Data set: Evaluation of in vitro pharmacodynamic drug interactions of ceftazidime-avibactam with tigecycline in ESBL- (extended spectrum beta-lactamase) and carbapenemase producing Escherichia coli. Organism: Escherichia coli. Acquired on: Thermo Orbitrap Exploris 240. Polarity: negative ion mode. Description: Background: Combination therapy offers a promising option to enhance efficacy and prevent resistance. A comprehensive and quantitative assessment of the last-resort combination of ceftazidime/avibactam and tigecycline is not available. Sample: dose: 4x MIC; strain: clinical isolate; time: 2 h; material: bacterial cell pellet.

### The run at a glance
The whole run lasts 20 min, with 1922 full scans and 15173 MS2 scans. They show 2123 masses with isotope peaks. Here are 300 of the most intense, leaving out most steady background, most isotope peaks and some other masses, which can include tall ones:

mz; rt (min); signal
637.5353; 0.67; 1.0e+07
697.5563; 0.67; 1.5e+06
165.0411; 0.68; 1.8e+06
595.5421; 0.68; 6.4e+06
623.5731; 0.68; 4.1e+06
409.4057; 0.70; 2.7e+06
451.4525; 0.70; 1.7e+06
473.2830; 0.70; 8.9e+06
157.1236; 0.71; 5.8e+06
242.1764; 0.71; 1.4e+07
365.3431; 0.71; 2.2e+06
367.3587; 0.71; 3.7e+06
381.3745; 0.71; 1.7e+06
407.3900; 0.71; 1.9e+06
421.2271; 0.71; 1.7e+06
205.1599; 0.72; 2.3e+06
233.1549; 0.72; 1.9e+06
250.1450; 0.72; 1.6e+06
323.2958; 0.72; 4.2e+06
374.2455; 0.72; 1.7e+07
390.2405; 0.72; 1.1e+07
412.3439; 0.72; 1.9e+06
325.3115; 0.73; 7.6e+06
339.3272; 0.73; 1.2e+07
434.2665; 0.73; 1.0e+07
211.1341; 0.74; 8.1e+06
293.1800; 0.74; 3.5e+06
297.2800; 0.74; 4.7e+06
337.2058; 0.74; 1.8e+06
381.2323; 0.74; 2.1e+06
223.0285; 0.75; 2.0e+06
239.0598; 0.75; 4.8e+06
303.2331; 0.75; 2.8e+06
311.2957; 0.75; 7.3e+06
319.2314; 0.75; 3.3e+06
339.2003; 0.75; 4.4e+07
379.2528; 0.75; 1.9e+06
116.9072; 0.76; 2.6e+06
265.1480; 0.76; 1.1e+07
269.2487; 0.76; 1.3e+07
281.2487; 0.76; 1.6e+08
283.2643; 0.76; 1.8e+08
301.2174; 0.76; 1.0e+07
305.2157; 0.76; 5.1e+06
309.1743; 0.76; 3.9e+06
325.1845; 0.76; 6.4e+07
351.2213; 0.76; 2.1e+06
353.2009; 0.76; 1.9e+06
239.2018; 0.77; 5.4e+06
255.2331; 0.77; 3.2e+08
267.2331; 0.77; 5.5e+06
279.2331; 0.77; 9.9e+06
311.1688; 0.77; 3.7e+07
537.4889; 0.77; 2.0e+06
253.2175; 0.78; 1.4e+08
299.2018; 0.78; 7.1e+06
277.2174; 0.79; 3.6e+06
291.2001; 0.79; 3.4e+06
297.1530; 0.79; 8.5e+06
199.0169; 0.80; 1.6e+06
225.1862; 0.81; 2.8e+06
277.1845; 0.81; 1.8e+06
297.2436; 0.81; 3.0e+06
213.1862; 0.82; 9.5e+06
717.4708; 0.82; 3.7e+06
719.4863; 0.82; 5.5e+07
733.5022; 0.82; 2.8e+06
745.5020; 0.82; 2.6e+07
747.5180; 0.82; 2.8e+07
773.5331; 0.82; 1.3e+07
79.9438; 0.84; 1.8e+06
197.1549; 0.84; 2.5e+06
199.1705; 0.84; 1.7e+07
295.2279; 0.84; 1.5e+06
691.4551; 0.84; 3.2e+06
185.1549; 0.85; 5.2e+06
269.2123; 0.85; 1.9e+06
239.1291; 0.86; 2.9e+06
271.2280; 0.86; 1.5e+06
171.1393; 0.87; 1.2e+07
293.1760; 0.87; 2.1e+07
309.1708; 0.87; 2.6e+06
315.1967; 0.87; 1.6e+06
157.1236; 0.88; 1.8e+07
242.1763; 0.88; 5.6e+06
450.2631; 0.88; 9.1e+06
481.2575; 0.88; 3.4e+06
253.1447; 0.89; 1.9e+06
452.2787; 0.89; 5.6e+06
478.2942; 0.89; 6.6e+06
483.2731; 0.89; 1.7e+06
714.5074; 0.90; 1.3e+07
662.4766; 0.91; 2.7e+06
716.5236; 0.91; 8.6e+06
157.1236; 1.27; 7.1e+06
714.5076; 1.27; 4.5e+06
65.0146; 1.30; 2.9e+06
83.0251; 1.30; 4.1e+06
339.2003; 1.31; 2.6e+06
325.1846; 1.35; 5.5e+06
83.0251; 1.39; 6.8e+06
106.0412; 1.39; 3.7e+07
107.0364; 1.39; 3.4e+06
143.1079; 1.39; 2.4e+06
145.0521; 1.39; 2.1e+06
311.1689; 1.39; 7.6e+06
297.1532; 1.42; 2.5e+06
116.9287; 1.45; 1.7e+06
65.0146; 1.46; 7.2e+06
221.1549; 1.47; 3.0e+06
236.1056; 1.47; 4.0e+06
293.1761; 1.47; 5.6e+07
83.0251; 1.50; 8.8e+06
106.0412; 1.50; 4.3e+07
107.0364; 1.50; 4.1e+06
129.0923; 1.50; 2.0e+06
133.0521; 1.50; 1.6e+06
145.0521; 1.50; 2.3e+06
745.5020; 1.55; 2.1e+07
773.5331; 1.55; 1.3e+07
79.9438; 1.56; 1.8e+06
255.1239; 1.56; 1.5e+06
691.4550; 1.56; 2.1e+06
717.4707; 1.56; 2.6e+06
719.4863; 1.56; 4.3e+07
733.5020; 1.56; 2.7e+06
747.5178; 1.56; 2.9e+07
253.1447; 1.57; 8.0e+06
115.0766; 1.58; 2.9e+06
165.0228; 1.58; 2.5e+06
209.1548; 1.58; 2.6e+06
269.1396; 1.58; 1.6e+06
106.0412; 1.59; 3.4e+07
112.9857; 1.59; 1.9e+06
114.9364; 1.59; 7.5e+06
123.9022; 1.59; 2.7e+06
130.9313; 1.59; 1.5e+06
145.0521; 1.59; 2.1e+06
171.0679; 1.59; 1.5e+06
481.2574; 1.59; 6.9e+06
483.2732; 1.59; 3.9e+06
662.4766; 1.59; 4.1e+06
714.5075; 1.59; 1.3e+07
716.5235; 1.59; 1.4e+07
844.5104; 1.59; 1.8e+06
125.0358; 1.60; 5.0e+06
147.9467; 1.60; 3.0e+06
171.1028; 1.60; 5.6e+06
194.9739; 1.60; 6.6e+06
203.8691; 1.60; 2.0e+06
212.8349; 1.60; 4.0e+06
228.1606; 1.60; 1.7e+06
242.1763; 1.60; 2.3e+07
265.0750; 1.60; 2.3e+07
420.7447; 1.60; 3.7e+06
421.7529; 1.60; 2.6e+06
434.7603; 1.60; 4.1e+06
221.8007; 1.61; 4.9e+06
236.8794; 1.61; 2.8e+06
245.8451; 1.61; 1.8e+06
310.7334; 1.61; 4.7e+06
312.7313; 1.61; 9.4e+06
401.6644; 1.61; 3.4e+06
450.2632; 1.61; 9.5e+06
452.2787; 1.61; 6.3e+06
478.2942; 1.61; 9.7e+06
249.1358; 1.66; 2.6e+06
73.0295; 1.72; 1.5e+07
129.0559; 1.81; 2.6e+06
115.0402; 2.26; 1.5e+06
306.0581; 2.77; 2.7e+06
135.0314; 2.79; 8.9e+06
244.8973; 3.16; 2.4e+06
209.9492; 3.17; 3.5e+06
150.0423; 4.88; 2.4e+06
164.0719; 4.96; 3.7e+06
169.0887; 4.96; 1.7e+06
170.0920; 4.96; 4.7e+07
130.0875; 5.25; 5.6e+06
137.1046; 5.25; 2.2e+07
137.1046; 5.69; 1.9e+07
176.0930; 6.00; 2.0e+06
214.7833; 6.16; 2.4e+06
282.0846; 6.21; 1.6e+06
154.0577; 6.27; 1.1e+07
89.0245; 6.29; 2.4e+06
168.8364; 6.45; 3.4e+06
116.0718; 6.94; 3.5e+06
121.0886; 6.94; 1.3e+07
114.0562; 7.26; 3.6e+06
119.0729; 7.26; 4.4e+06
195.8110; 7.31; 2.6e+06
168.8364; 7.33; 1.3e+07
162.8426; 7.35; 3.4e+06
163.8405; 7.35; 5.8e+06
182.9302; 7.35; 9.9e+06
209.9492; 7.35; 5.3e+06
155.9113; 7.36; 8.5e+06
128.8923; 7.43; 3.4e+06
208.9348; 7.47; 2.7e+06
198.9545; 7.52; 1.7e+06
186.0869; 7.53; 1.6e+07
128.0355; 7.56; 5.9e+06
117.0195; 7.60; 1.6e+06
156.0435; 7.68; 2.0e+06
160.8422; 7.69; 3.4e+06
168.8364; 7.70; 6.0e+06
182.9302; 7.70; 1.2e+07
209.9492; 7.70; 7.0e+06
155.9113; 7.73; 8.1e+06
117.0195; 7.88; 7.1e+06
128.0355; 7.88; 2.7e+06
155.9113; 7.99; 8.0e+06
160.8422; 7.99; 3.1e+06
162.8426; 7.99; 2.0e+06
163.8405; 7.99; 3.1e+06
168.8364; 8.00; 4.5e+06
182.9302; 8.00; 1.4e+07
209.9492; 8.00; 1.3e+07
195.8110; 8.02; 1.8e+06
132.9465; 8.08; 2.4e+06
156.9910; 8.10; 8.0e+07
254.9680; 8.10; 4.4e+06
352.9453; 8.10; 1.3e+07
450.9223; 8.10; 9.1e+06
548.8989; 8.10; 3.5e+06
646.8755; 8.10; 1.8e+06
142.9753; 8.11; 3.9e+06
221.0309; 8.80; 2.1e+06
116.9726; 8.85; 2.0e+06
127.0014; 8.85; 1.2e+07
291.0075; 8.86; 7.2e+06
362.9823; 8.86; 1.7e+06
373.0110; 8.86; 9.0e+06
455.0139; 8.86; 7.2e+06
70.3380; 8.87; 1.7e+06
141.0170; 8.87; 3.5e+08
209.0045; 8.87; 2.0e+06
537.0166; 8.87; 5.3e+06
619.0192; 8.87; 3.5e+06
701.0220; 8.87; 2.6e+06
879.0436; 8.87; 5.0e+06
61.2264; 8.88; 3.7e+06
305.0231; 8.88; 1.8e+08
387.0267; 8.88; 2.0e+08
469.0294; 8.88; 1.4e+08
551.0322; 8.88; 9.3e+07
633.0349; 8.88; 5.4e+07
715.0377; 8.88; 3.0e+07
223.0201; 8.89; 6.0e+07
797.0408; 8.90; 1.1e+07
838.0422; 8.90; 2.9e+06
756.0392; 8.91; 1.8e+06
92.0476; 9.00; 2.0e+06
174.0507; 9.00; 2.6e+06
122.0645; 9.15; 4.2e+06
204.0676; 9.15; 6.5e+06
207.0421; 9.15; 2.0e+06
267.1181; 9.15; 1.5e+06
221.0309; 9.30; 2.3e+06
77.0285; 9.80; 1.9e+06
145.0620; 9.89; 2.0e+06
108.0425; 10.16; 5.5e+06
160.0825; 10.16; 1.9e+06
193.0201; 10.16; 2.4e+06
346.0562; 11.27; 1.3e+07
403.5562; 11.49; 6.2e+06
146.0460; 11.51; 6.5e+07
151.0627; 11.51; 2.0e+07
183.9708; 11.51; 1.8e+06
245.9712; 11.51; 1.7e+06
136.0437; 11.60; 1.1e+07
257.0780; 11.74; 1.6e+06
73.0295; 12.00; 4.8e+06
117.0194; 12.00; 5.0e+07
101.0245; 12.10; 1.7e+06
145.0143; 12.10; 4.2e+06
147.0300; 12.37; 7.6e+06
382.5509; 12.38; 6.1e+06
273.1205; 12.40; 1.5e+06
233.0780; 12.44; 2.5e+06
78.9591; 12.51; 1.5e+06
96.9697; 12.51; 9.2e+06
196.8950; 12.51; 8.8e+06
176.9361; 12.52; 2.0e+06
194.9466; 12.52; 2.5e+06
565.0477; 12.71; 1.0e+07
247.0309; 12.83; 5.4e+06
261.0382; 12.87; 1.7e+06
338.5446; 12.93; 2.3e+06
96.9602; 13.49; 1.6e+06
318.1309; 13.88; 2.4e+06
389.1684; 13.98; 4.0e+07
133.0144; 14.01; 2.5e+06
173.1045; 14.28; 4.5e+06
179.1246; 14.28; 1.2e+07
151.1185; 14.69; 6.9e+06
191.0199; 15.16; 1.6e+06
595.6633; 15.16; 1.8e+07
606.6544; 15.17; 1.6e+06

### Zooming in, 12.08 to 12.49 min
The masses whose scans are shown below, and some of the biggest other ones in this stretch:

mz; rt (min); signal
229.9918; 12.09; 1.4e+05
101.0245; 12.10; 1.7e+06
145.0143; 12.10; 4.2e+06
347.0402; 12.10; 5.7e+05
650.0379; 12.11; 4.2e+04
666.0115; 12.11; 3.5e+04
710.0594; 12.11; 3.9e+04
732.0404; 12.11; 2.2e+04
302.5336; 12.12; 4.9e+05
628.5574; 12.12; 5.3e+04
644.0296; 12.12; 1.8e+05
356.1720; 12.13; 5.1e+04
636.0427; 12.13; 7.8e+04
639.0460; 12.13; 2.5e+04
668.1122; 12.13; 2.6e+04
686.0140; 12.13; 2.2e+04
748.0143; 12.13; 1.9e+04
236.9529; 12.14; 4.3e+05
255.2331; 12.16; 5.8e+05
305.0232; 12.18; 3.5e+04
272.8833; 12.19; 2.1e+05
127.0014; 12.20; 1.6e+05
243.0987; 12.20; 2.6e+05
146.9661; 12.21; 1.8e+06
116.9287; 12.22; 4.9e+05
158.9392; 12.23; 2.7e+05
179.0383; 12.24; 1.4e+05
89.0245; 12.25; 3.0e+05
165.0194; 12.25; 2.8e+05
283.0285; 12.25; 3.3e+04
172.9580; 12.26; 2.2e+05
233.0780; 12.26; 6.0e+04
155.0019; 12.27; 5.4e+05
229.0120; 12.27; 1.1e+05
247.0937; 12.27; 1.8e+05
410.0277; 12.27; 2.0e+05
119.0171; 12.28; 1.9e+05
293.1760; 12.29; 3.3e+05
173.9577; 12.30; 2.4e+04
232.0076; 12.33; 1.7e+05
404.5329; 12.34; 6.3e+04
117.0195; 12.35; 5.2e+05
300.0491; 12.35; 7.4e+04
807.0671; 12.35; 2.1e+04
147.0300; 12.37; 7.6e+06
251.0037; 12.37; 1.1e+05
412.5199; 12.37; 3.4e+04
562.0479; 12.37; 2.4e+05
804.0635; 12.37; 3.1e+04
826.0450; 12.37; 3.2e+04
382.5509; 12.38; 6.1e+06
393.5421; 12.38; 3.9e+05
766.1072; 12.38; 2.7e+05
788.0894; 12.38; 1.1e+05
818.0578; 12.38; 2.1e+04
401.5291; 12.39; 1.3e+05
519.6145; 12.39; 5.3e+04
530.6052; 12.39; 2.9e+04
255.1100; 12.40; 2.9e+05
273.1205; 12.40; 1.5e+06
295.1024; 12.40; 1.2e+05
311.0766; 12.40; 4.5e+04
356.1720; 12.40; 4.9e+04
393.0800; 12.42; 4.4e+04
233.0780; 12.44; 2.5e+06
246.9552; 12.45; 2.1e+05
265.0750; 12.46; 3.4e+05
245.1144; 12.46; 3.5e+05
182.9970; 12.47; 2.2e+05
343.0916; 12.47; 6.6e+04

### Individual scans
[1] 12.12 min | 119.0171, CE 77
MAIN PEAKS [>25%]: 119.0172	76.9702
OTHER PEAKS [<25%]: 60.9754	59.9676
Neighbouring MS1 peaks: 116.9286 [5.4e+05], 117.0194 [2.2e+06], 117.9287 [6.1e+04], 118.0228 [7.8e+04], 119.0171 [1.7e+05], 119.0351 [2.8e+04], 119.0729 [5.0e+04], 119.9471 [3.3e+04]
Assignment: Best ion formula, uncertain: C4H7O2S-. (p = 0.51). Class: Sulfonyls.
Annotated peaks:
  m/z 60.9754 CHOS-
  m/z 76.9702 CHO2S-
  m/z 119.0172 C4H7O2S- (precursor)

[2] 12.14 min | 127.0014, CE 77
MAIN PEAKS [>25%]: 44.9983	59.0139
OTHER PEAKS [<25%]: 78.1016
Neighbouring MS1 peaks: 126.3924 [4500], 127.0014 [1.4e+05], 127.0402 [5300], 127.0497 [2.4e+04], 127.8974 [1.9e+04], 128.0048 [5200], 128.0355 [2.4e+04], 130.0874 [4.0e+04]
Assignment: Probably not a sample metabolite as such: salt cluster ion, C3H4O4Na-. (p = 0.97)

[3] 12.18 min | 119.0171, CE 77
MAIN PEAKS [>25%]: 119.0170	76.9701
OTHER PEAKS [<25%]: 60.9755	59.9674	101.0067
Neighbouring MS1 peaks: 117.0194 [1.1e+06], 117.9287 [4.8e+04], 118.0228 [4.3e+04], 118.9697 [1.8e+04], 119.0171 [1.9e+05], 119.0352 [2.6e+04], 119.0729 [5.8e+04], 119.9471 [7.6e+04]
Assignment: Best ion formula, uncertain: C4H7O2S-. (p = 0.51). Class: Sulfonyls.
Annotated peaks:
  m/z 60.9755 CHOS-
  m/z 76.9701 CHO2S-
  m/z 101.0067 C4H5OS-
  m/z 119.0170 C4H7O2S- (precursor)

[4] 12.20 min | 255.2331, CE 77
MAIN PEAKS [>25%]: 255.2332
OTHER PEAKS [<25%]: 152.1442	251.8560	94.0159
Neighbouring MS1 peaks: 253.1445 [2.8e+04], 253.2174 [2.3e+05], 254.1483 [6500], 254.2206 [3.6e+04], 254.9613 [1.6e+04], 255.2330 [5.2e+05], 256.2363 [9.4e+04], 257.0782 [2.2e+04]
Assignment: Ion formula C16H31O2-; adduct and structure open.

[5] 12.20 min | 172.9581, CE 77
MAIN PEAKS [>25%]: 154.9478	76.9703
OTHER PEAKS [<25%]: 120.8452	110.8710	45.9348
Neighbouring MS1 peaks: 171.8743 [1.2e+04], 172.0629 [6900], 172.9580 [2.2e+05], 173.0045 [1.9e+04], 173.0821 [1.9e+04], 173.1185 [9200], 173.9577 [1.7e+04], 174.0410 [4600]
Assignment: Reads as inorganic or metal-containing ion. (p = 0.65)

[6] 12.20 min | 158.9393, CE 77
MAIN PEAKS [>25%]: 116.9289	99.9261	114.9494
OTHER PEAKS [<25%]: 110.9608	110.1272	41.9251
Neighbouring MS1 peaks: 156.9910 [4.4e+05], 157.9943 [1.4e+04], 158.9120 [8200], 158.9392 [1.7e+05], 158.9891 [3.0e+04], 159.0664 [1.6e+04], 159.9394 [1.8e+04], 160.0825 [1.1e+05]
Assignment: Reads as metal adduct ion. (p = 0.82)

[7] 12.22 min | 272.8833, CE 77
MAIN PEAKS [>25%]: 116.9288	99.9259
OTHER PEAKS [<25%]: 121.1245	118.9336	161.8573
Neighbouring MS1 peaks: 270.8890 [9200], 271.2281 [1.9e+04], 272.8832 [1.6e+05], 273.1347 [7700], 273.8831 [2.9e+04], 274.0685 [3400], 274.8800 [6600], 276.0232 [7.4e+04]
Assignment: Reads as inorganic or metal-containing ion. (p = 0.65)

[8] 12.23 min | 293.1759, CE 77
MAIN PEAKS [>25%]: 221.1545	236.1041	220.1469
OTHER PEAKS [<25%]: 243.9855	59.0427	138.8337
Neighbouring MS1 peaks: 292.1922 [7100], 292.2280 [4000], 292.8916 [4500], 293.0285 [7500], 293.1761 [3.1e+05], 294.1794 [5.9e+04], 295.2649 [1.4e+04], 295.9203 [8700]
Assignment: Ion formula C17H25O4-; adduct and structure open. A better scan would help confirm this. (p = 0.98).
Annotated peaks:
  m/z 220.1469 C14H20O2-•
  m/z 221.1545 C14H21O2-

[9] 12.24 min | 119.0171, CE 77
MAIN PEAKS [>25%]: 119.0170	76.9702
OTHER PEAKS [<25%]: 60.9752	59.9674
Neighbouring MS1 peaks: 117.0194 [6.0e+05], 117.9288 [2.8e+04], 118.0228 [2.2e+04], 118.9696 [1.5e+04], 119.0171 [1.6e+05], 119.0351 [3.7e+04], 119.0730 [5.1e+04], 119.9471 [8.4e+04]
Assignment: Best ion formula, uncertain: C4H7O2S-. (p = 0.51). Class: Sulfonyls.
Annotated peaks:
  m/z 60.9752 CHOS-
  m/z 76.9702 CHO2S-
  m/z 119.0170 C4H7O2S- (precursor)

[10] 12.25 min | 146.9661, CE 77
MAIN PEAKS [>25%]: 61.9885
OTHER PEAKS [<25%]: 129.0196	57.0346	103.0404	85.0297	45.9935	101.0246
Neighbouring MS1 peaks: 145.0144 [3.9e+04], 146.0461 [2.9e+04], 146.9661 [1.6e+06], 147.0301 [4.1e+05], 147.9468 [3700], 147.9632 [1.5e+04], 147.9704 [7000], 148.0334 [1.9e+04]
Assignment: No confident formula. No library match.

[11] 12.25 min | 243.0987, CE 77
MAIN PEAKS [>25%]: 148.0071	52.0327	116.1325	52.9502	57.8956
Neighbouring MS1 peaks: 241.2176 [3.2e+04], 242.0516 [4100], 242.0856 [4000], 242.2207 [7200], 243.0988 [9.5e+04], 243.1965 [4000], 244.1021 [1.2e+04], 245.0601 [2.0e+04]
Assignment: Best ion formula, uncertain: C10H15N2O5-. A better scan would help confirm this. Much of the strong signal is not assigned to this ion.

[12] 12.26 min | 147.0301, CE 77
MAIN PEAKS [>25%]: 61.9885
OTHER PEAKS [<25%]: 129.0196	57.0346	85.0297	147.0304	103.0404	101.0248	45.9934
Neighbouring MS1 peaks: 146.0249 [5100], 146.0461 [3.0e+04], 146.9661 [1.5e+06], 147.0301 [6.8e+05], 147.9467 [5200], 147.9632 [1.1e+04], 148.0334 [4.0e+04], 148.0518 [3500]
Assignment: Ion formula C5H7O5-; adduct and structure open. Much of the strong signal is not assigned to this ion. The spectrum may be mixed.

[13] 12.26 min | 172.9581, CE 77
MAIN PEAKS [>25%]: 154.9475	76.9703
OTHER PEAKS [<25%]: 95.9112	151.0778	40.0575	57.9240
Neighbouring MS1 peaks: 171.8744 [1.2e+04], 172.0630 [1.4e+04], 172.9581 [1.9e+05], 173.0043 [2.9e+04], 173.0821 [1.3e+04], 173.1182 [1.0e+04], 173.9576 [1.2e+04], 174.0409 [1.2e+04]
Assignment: Reads as inorganic or metal-containing ion. (p = 0.65)

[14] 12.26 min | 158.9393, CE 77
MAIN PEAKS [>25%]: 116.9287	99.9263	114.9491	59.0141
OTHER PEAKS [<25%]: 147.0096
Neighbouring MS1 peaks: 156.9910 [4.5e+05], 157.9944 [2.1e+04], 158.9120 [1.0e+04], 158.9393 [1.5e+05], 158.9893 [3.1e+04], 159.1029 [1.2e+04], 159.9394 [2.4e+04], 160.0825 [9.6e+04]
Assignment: Reads as inorganic or metal-containing ion. (p = 0.80)

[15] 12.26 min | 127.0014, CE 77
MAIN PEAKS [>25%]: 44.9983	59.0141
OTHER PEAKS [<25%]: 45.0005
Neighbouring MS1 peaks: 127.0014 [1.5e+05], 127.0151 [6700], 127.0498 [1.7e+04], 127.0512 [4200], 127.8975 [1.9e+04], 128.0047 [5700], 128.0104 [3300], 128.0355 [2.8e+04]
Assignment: Probably not a sample metabolite as such: salt cluster ion, C3H4O4Na-. (p = 0.97)

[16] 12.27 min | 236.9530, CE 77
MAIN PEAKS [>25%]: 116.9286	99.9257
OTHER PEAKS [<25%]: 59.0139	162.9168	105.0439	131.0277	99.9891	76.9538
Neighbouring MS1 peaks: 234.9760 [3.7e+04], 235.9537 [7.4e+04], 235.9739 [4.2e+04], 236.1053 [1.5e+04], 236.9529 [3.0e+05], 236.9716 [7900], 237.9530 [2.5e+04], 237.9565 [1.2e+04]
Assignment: Reads as inorganic or metal-containing ion. A better scan would help confirm this. (p = 0.78)

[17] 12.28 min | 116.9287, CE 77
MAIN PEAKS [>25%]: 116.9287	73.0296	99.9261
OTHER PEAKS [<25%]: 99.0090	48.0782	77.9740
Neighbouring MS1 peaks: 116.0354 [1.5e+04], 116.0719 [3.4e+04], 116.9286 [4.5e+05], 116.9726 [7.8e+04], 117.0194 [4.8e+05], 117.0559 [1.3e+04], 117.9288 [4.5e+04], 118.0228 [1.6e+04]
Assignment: No confident formula. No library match. The spectrum may be mixed.

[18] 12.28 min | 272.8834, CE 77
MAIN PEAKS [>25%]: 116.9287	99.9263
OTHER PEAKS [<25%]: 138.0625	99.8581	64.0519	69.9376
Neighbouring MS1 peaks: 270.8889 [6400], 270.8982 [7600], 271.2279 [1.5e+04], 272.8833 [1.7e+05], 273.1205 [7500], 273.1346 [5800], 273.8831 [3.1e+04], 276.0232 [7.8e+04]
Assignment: Reads as inorganic or metal-containing ion. (p = 0.65)

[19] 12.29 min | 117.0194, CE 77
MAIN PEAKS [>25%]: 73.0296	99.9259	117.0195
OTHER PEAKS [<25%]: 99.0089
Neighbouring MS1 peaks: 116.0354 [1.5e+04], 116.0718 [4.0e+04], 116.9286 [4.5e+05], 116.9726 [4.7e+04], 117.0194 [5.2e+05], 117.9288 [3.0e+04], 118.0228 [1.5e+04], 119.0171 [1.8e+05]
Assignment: [M-H]- of C4H6O4; best candidate, uncertain: Succinic acid, O=C(O)CCC(=O)O. (p = 0.60).
Annotated peaks:
  m/z 73.0296 C3H5O2-
  m/z 99.0089 C4H3O3-
  m/z 117.0195 C4H5O4- (precursor)
Structure candidates for C4H6O4 [M-H]-, most likely first:
  Succinic acid, O=C(O)CCC(=O)O 0.60
  none of these 0.40

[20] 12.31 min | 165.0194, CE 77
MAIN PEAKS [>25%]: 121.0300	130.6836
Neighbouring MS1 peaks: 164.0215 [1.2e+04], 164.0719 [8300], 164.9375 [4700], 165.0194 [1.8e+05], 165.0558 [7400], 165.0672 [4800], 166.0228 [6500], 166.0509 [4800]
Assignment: Ion C8H5O4-, likely [M-H]- of C8H6O4; structure open. A better scan would help confirm this. (p = 0.92).
Annotated peaks:
  m/z 121.0300 C7H5O2-

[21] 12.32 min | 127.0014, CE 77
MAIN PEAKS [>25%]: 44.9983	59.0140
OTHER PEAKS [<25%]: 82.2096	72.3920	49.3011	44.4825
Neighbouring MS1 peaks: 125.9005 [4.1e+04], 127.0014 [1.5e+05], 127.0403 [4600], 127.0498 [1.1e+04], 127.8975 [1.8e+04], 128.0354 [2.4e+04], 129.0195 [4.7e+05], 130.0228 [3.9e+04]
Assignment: Probably not a sample metabolite as such: salt cluster ion, C3H4O4Na-. (p = 0.97)

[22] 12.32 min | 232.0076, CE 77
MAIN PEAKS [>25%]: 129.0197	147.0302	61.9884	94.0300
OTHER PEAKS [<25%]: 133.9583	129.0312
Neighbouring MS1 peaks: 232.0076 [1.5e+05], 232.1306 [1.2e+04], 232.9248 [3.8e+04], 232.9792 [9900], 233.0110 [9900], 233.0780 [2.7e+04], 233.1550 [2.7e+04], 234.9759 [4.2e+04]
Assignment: No confident formula. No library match.

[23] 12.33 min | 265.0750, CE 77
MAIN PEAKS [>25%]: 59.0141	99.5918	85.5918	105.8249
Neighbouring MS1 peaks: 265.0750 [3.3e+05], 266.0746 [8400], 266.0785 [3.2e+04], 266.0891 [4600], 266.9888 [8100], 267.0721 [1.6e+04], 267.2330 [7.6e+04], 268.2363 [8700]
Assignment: Best ion formula, uncertain: C10H17O6S-. A better scan would help confirm this. (p = 0.88).
Annotated peaks:
  m/z 59.0141 C2H3O2-

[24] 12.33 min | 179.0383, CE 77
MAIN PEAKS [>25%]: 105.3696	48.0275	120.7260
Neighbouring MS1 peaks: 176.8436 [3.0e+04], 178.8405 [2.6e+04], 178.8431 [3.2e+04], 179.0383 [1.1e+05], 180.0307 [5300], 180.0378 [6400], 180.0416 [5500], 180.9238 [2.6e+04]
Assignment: Reads as inorganic or metal-containing ion. A better scan would help confirm this. (p = 0.78)

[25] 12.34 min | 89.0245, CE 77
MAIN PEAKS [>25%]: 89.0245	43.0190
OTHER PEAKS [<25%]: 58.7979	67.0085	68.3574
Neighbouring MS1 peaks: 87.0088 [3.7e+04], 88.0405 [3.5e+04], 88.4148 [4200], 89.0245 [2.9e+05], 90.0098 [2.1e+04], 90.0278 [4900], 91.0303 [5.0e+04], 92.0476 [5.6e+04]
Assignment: Ion formula C3H5O3-; adduct and structure open. A better scan would help confirm this. (p = 0.98).
Annotated peaks:
  m/z 43.0190 C2H3O-
  m/z 89.0245 C3H5O3- (precursor)

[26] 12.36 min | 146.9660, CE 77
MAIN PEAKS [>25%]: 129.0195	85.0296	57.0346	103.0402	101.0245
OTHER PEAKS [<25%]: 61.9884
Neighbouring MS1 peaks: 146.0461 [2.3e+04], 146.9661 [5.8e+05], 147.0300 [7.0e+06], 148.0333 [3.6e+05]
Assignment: No confident formula. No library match. The spectrum may be mixed.

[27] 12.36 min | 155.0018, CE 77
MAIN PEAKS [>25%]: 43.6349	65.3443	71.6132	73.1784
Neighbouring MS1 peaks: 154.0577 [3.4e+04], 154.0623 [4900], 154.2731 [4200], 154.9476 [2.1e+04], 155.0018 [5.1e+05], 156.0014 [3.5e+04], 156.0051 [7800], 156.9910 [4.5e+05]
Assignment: Best ion formula, uncertain: C3H7O5S-. A better scan would help confirm this. Much of the strong signal is not assigned to this ion.

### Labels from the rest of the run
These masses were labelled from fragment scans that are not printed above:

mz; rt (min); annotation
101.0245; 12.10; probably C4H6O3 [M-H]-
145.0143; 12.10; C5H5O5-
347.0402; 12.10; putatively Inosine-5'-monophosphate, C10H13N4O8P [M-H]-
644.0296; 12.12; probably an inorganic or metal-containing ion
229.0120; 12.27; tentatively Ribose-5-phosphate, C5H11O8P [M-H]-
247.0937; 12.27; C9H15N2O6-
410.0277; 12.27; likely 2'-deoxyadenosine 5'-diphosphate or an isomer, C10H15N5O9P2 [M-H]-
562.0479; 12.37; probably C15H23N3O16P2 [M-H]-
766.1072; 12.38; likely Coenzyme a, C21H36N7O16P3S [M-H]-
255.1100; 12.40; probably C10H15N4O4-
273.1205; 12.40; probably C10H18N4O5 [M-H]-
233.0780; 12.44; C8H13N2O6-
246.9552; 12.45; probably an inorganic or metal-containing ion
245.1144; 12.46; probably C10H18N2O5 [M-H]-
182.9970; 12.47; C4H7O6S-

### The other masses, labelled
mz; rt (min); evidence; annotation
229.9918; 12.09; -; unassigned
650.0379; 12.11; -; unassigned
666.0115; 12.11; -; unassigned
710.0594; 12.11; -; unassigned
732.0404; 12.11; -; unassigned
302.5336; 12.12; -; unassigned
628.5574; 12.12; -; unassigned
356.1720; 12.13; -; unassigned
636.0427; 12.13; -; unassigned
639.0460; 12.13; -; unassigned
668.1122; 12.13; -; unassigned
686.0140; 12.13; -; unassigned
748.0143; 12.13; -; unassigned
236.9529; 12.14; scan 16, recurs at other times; probably an inorganic or metal-containing ion (perhaps background, or a peak's tail)
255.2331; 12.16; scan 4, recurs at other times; probably C16H31O2- (perhaps background, or a peak's tail)
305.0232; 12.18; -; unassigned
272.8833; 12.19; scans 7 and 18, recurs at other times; probably an inorganic or metal-containing ion (perhaps background, or a peak's tail)
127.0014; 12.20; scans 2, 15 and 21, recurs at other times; probably a salt cluster ion (perhaps background, or a peak's tail)
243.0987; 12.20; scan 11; tentatively C10H15N2O5- (the spectrum may be mixed)
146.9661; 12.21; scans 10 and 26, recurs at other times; unassigned (perhaps background, or a peak's tail)
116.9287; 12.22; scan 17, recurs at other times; unassigned (perhaps background, or a peak's tail)
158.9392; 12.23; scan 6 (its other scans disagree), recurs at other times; probably a metal adduct ion (perhaps background, or a peak's tail)
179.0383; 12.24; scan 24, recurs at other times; probably an inorganic or metal-containing ion (perhaps background, or a peak's tail)
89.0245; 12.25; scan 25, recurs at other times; probably C3H5O3- (perhaps background, or a peak's tail)
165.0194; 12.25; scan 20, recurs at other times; probably C8H6O4 [M-H]- (perhaps background, or a peak's tail)
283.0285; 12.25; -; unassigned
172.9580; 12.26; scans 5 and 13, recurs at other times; probably an inorganic or metal-containing ion (perhaps background, or a peak's tail)
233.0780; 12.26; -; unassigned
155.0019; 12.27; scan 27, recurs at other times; tentatively C3H7O5S- (the spectrum may be mixed) (perhaps background, or a peak's tail)
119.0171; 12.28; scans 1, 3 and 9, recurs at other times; tentatively C4H7O2S- (perhaps background, or a peak's tail)
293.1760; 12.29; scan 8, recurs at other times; probably C17H25O4- (perhaps background, or a peak's tail)
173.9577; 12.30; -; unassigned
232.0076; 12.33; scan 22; unassigned
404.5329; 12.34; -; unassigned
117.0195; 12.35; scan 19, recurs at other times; tentatively Succinic acid, C4H6O4 [M-H]- (perhaps background, or a peak's tail)
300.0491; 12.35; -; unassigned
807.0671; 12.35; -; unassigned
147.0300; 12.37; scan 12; probably C5H7O5- (the spectrum may be mixed)
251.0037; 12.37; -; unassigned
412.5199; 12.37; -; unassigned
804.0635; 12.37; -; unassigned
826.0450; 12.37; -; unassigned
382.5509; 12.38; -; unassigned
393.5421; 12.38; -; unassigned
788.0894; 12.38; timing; probably [M+Na-2H]- of the molecule that gives 766.1072 (likely Coenzyme a)
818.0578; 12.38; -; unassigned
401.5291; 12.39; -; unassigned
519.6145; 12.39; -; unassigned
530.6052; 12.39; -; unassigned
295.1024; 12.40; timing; probably [M+Na-2H]- of the molecule that gives 273.1205 (C10H18N4O5)
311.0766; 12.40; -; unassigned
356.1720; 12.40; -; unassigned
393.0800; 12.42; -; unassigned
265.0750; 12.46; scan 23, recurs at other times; tentatively C10H17O6S- (perhaps background, or a peak's tail)
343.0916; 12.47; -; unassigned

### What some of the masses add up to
- At 12.38 min, 2 masses probably come from one molecule, likely Coenzyme a (C21H36N7O16P3S): 766.1072 [M-H]- and 788.0894 [M+Na-2H]-.
- At 12.40 min, 2 masses probably come from one molecule, C10H18N4O5: 273.1205 [M-H]- and 295.1024 [M+Na-2H]-.